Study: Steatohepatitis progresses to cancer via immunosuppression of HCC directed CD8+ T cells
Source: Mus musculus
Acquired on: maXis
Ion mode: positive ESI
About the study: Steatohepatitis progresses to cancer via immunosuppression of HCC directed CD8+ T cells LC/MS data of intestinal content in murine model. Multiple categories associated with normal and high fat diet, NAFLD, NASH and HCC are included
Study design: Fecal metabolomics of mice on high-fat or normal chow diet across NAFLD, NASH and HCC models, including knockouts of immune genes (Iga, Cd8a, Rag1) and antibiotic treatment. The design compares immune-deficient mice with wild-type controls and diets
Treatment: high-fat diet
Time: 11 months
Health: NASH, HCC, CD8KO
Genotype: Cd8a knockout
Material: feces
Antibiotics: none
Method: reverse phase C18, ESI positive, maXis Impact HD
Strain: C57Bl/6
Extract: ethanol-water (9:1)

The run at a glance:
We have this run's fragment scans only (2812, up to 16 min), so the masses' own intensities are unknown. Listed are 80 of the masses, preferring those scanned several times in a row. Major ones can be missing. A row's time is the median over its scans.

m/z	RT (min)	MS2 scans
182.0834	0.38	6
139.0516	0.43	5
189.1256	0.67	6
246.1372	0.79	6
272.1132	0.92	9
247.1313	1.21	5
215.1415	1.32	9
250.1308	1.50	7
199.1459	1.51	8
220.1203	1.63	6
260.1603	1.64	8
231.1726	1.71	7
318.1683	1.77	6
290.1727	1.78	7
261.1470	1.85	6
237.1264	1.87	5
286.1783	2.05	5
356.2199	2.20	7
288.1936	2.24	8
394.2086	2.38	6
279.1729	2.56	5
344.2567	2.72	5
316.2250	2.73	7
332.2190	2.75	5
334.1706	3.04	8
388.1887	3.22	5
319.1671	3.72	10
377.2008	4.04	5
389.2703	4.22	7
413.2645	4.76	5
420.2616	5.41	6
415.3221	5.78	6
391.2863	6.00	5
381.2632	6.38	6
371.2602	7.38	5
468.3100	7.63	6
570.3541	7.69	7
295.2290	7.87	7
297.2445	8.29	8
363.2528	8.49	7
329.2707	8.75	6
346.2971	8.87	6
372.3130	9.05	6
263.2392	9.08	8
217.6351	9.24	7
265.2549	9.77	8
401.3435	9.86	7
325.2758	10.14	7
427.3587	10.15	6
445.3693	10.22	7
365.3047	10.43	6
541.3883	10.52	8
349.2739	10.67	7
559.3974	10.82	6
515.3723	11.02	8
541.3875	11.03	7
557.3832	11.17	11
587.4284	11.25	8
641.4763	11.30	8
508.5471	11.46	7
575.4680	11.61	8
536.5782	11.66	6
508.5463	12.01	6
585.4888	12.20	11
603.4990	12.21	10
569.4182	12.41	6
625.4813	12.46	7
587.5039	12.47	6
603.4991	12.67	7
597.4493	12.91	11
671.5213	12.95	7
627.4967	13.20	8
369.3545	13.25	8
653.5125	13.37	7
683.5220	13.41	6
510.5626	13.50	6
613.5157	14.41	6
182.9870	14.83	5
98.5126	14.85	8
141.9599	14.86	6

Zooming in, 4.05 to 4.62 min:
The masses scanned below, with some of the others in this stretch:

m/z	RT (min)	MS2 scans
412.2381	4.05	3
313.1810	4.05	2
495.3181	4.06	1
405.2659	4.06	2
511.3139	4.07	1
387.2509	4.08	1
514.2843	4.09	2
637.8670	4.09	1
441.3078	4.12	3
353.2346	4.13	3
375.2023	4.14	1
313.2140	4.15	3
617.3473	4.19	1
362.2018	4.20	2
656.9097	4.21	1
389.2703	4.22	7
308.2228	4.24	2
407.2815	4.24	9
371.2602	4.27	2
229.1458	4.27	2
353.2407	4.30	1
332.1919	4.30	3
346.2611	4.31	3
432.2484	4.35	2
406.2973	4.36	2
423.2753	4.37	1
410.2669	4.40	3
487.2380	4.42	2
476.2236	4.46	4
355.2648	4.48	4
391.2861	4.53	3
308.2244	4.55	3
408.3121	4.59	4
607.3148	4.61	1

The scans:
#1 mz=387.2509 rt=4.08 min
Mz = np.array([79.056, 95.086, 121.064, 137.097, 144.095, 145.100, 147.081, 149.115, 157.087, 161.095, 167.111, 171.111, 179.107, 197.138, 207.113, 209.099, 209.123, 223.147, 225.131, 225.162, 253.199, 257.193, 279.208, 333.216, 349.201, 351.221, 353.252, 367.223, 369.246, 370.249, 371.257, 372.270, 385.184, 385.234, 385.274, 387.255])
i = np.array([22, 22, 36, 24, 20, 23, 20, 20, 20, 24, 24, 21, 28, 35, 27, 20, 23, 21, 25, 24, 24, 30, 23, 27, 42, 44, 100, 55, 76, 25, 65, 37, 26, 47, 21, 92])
Best ion formula, uncertain: C24H35O4+. A better scan would help confirm this.

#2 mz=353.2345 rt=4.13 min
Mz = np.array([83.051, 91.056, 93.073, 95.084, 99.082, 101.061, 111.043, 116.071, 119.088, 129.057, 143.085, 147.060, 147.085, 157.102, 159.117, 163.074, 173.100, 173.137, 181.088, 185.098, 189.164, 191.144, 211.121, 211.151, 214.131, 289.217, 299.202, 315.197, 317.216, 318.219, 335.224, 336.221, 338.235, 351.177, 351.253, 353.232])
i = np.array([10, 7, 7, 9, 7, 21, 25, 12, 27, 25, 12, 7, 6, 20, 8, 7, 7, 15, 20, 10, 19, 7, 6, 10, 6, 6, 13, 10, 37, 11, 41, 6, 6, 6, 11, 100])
The ion is C20H33O5+.
Peak assignments:
- 83.051 = C5H7O+
- 91.056 = C7H7+
- 95.084 = C7H11+
- 99.082 = C6H11O+
- 101.061 = C5H9O2+
- 119.088 = C9H11+
- 129.057 = C6H9O3+
- 143.085 = C11H11+
- 157.102 = C12H13+
- 159.117 = C12H15+ (C8H18O5 lost)
- 173.100 = C12H13O+
- 181.088 = C10H13O3+ (C10H20O2 lost)
- 185.098 = C13H13O+
- 189.164 = C14H21+ (C6H12O5 lost)
- 191.144 = C13H19O+ (C7H14O4 lost)
- 289.217 = C19H29O2+ (CH2O2 + H2O lost)
- 299.202 = C20H27O2+ (3 H2O lost)
- 317.216 = C20H29O3+ (2 H2O lost)
- 335.224 = C20H31O4+ (H2O lost)
- 353.232 = C20H33O5+ (precursor)

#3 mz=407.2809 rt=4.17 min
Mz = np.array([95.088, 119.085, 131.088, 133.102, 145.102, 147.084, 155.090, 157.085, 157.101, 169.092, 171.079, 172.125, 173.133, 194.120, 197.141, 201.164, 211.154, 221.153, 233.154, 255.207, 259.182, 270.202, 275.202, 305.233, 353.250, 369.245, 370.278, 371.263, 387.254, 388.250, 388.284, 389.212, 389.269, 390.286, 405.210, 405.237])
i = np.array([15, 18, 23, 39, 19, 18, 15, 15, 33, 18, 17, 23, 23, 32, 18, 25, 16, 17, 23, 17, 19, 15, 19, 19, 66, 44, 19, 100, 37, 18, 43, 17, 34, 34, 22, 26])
Likely formula C24H38O5 ([M+H]+, ion C24H39O5+).
Peak assignments:
- 95.088 = C7H11+
- 119.085 = C9H11+
- 131.088 = C10H11+
- 133.102 = C10H13+
- 145.102 = C11H13+
- 157.101 = C12H13+
- 173.133 = C13H17+
- 201.164 = C15H21+
- 221.153 = C14H21O2+ (C10H18O3 lost)
- 233.154 = C15H21O2+ (C9H18O3 lost)
- 275.202 = C18H27O2+ (C6H12O3 lost)
- 305.233 = C16H33O5+ (C8H6 lost)
- 353.250 = C24H33O2+ (3 H2O lost)
- 371.263 = C24H35O3+ (2 H2O lost)
- 389.269 = C24H37O4+ (H2O lost)

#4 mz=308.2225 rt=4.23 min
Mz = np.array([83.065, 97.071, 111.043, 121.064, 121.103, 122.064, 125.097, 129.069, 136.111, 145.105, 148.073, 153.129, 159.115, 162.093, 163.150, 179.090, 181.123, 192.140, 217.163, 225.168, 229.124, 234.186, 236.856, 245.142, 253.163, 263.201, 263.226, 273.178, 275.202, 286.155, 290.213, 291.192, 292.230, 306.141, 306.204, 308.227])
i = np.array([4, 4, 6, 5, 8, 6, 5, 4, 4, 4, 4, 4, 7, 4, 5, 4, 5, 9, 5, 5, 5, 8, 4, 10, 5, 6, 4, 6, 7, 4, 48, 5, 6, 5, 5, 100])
Best ion formula, uncertain: C18H30NO3+.
Peak assignments:
- 111.043 = C6H7O2+ (C12H23NO lost)
- 121.064 = C8H9O+ (C10H21NO2 lost)
- 121.103 = C9H13+ (C9H17NO3 lost)
- 125.097 = C8H13O+ (C10H17NO2 lost)
- 129.069 = C10H9+
- 153.129 = C10H17O+ (C8H13NO2 lost)
- 162.093 = C10H12NO+ (C8H18O2 lost)
- 163.150 = C12H19+ (C6H11NO3 lost)
- 181.123 = C11H17O2+ (C7H13NO lost)
- 192.140 = C12H18NO+ (C6H12O2 lost)
- 225.168 = C17H21+
- 234.186 = C15H24NO+ (C3H6O2 lost)
- 263.201 = C17H27O2+ (CH3NO lost)
- 290.213 = C18H28NO2+ (H2O lost)
- 308.227 = C18H30NO3+ (precursor)

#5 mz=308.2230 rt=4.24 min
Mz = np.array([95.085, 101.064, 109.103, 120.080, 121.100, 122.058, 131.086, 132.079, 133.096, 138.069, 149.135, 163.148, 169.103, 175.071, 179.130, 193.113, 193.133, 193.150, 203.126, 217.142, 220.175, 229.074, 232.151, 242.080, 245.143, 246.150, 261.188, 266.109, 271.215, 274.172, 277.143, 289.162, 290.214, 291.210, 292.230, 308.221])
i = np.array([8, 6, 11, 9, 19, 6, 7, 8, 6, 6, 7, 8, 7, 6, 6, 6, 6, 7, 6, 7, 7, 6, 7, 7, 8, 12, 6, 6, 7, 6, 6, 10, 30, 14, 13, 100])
Best ion formula, uncertain: C18H30NO3+.
Peak assignments:
- 95.085 = C7H11+
- 109.103 = C8H13+ (C10H17NO3 lost)
- 120.080 = C8H10N+ (C10H20O3 lost)
- 121.100 = C9H13+ (C9H17NO3 lost)
- 131.086 = C10H11+ (C8H19NO3 lost)
- 149.135 = C11H17+ (C7H13NO3 lost)
- 163.148 = C12H19+ (C6H11NO3 lost)
- 169.103 = C13H13+
- 246.150 = C15H20NO2+
- 261.188 = C17H25O2+ (CH5NO lost)
- 290.214 = C18H28NO2+ (H2O lost)
- 308.221 = C18H30NO3+ (precursor)

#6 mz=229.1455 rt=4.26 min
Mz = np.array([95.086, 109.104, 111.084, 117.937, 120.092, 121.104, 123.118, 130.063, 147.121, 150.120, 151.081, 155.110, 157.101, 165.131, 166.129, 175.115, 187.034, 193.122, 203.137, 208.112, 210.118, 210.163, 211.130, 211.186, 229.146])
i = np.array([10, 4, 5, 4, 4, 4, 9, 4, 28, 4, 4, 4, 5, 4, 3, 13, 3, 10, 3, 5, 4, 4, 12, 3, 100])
Likely formula C12H20O4 ([M+H]+, ion C12H21O4+).

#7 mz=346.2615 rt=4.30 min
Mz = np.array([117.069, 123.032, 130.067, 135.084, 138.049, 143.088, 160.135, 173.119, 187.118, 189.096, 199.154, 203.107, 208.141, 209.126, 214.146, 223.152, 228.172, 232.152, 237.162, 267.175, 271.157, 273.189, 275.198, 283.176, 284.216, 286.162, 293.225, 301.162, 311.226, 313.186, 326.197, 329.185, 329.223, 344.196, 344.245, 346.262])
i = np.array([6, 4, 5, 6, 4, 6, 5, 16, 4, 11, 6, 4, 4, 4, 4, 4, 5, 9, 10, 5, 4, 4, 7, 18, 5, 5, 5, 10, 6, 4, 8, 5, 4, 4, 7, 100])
Best ion formula, uncertain: C18H36NO5+. The call may need more than this one scan.

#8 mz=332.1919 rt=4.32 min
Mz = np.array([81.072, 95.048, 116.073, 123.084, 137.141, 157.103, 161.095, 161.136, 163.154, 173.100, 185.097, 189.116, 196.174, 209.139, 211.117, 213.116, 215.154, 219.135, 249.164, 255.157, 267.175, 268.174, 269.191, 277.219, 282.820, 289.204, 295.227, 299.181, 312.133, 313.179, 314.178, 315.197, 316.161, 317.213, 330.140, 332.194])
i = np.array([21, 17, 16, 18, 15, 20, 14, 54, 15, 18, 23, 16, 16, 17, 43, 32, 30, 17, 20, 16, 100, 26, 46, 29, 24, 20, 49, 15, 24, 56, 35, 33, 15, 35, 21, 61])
Losses from the precursor: CH2O2 + H2O to 268.174. Small ions: 116.073 C5H10NO2+, 81.072 C6H9+. No formula scored well. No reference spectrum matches.

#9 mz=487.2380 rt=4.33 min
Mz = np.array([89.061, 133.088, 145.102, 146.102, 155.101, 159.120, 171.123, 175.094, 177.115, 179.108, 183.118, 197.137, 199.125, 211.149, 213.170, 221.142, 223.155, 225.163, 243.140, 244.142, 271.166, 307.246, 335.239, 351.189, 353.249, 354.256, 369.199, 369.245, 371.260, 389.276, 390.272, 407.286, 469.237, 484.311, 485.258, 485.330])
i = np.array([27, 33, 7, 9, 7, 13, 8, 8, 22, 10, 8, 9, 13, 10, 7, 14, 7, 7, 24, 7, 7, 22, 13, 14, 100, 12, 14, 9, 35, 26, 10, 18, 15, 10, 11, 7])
Best ion formula, uncertain: C24H39O8S+. Class: Steroids and steroid derivatives.
Peak assignments:
- 89.061 = C4H9O2+
- 133.088 = C6H13O3+
- 145.102 = C11H13+
- 159.120 = C12H15+
- 171.123 = C10H19S+
- 177.115 = C8H17O4+
- 179.108 = C11H15O2+
- 183.118 = C14H15+
- 197.137 = C12H21S+
- 211.149 = C16H19+
- 213.170 = C13H25S+
- 221.142 = C10H21O5+
- 225.163 = C17H21+
- 243.140 = C16H19O2+
- 335.239 = C21H35OS+ (C3H4O7 lost)
- 351.189 = C16H31O6S+ (C8H8O2 lost)
- 369.199 = C16H33O7S+ (C8H6O lost)
- 369.245 = C21H37O3S+ (C3H2O5 lost)
- 371.260 = C21H39O3S+ (C3O5 lost)
- 389.276 = C24H37O4+ (H2O4S lost)
- 407.286 = C24H39O5+ (SO3 lost)

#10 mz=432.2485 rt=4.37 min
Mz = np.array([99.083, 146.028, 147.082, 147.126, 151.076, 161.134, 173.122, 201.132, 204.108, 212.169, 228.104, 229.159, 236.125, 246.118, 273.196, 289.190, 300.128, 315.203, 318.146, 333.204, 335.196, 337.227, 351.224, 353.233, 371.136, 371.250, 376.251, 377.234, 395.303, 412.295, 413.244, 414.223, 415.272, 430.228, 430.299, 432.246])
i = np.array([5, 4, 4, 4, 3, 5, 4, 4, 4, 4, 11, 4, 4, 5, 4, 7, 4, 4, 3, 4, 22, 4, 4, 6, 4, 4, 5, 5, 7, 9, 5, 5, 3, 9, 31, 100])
Best ion formula, uncertain: C21H35N3NaO5+. A better scan would help confirm this.
Peak assignments:
- 99.083 = C6H11O+
- 147.082 = C10H11O+
- 161.134 = C12H17+
- 212.169 = C12H22NO2+
- 228.104 = C14H14NO2+
- 333.204 = C18H30NaO4+ (C3H5N3O lost)
- 337.227 = C20H30N2NaO+ (CH5NO4 lost)
- 376.251 = C20H35NNaO4+ (CN2O lost)
- 377.234 = C20H34NaO5+ (CHN3 lost)
- 432.246 = C21H35N3NaO5+ (precursor)

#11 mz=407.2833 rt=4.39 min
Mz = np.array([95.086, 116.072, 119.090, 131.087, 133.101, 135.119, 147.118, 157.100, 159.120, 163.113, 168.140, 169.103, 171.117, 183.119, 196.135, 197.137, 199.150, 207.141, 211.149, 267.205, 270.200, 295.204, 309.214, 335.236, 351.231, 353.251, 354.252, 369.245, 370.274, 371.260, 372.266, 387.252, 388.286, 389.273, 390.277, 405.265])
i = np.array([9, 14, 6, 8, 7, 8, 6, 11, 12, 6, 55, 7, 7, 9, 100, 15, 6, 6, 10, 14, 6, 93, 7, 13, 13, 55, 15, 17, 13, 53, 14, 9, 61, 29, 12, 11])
Likely formula C24H38O5 ([M+H]+, ion C24H39O5+).

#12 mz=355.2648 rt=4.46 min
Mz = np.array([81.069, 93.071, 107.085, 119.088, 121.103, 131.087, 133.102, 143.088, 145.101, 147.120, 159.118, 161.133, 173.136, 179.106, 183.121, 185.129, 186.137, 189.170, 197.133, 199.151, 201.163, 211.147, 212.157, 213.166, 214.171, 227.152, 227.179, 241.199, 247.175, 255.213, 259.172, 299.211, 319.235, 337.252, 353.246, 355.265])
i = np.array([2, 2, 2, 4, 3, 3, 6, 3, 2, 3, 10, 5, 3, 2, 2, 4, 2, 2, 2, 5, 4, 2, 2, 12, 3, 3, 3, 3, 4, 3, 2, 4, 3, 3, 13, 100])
The ion is C24H35O2+.
Peak assignments:
- 81.069 = C6H9+
- 93.071 = C7H9+
- 107.085 = C8H11+
- 119.088 = C9H11+
- 121.103 = C9H13+
- 131.087 = C10H11+
- 133.102 = C10H13+
- 143.088 = C11H11+
- 145.101 = C11H13+
- 147.120 = C11H15+
- 159.118 = C12H15+ (C12H20O2 lost)
- 161.133 = C12H17+ (C12H18O2 lost)
- 197.133 = C15H17+ (C9H18O2 lost)
- 199.151 = C15H19+ (C9H16O2 lost)
- 213.166 = C16H21+ (C8H14O2 lost)
- 227.179 = C17H23+ (C7H12O2 lost)
- 241.199 = C18H25+ (C6H10O2 lost)
- 255.213 = C19H27+ (C5H8O2 lost)
- 259.172 = C17H23O2+ (C7H12 lost)
- 337.252 = C24H33O+ (H2O lost)
- 355.265 = C24H35O2+ (precursor)

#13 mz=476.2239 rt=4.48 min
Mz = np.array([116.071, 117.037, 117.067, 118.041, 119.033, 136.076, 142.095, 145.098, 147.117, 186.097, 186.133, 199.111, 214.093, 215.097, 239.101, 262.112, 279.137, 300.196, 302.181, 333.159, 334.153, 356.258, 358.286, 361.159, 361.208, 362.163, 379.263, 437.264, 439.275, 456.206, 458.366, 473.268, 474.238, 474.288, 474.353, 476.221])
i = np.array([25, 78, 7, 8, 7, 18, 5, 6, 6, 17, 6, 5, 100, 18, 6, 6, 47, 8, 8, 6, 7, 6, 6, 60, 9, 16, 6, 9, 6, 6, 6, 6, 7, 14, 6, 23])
Best ion formula, uncertain: C24H34N3O5S+.
Peak assignments:
- 116.071 = C5H10NO2+
- 117.037 = C5H9OS+
- 117.067 = C4H9N2O2+
- 136.076 = C8H10NO+
- 145.098 = C6H13N2O2+
- 147.117 = C11H15+
- 186.097 = C9H16NOS+
- 186.133 = C10H20NS+
- 199.111 = C9H15N2O3+
- 214.093 = C10H16NO2S+
- 476.221 = C24H34N3O5S+ (precursor)

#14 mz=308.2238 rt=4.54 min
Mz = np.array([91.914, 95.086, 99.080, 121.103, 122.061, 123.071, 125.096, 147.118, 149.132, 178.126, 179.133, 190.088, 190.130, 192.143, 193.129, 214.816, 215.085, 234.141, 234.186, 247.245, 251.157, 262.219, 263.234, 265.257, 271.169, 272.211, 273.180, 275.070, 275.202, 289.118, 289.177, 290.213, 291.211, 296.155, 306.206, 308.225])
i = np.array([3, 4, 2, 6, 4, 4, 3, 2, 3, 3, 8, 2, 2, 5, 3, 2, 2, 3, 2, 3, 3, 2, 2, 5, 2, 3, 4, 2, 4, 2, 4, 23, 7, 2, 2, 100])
Best ion formula, uncertain: C18H30NO3+.
Peak assignments:
- 95.086 = C7H11+
- 99.080 = C6H11O+
- 121.103 = C9H13+ (C9H17NO3 lost)
- 122.061 = C7H8NO+ (C11H22O2 lost)
- 125.096 = C8H13O+ (C10H17NO2 lost)
- 147.118 = C11H15+ (C7H15NO3 lost)
- 178.126 = C11H16NO+ (C7H14O2 lost)
- 234.186 = C15H24NO+ (C3H6O2 lost)
- 262.219 = C17H28NO+ (CH2O2 lost)
- 290.213 = C18H28NO2+ (H2O lost)
- 308.225 = C18H30NO3+ (precursor)
Structure candidates for C18H29NO3 [M+H]+, most likely first:
- O=C(O)CC1(CN2CC3(CCCCC3)CC2=O)CCCCC1: 20%
- 1-hydroxy-12-(5-hydroxy-6-methylpyridin-2-yl)dodecan-6-one, Cc1nc(CCCCCCC(=O)CCCCCO)ccc1O: 5%
- other: 75%

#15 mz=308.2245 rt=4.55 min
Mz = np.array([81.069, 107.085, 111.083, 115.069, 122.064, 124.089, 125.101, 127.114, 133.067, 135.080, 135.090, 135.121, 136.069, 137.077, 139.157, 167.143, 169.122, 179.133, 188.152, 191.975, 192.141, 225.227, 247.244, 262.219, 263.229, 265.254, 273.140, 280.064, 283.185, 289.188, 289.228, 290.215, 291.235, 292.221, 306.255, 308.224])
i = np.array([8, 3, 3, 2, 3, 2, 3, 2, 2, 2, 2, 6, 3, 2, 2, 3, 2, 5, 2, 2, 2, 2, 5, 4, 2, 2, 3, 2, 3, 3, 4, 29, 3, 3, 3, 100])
Likely formula C18H29NO3 ([M+H]+, ion C18H30NO3+).
Peak assignments:
- 81.069 = C6H9+
- 107.085 = C8H11+
- 111.083 = C7H11O+ (C11H19NO2 lost)
- 127.114 = C8H15O+ (C10H15NO2 lost)
- 133.067 = C9H9O+ (C9H21NO2 lost)
- 135.080 = C9H11O+ (C9H19NO2 lost)
- 167.143 = C11H19O+ (C7H11NO2 lost)
- 169.122 = C10H17O2+ (C8H13NO lost)
- 192.141 = C12H18NO+ (C6H12O2 lost)
- 262.219 = C17H28NO+ (CH2O2 lost)
- 290.215 = C18H28NO2+ (H2O lost)
- 308.224 = C18H30NO3+ (precursor)
Structure candidates for C18H29NO3 [M+H]+, most likely first:
- O=C(O)CC1(CN2CC3(CCCCC3)CC2=O)CCCCC1: 38%
- other: 62%

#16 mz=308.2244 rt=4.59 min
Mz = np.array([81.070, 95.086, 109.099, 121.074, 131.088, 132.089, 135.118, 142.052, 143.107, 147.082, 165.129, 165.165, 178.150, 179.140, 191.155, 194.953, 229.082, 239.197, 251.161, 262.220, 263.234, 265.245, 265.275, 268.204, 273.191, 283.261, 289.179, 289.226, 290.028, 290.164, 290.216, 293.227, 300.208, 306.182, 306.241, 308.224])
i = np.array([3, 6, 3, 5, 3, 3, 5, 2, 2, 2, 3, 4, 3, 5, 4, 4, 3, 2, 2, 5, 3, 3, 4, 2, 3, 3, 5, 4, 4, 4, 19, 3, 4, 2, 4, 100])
Likely formula C18H29NO3 ([M+H]+, ion C18H30NO3+).

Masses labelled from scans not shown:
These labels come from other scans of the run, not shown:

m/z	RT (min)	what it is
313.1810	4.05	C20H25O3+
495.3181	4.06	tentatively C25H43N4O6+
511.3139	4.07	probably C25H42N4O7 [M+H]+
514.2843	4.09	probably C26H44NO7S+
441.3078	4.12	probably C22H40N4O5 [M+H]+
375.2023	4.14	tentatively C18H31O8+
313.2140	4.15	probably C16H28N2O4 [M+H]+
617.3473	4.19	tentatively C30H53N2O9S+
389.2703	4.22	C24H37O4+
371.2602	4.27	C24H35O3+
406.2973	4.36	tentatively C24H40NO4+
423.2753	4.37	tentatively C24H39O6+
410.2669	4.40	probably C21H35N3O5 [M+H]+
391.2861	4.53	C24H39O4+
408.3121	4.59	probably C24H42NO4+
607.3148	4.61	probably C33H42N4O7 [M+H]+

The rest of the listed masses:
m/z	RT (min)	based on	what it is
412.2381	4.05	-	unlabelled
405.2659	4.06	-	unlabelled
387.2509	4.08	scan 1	tentatively C24H35O4+
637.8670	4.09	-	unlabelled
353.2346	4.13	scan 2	C20H33O5+
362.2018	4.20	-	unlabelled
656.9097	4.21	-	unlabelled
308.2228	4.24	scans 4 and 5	tentatively C18H30NO3+
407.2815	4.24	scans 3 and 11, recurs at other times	probably C24H38O5 [M+H]+ (perhaps background, or a peak's tail)
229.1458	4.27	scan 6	probably C12H20O4 [M+H]+
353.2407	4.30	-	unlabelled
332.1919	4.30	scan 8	unlabelled
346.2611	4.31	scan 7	tentatively C18H36NO5+
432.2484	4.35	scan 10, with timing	probably [M+Na]+ of the molecule that gives 410.2669 (C21H35N3O5)
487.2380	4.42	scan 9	tentatively C24H39O8S+
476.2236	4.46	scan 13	tentatively C24H34N3O5S+
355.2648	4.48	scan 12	C24H35O2+
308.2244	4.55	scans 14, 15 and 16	probably C18H29NO3 [M+H]+

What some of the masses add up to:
- At 4.40 min, 2 masses probably come from one molecule, C21H35N3O5: 410.2669 [M+H]+ and 432.2484 [M+Na]+.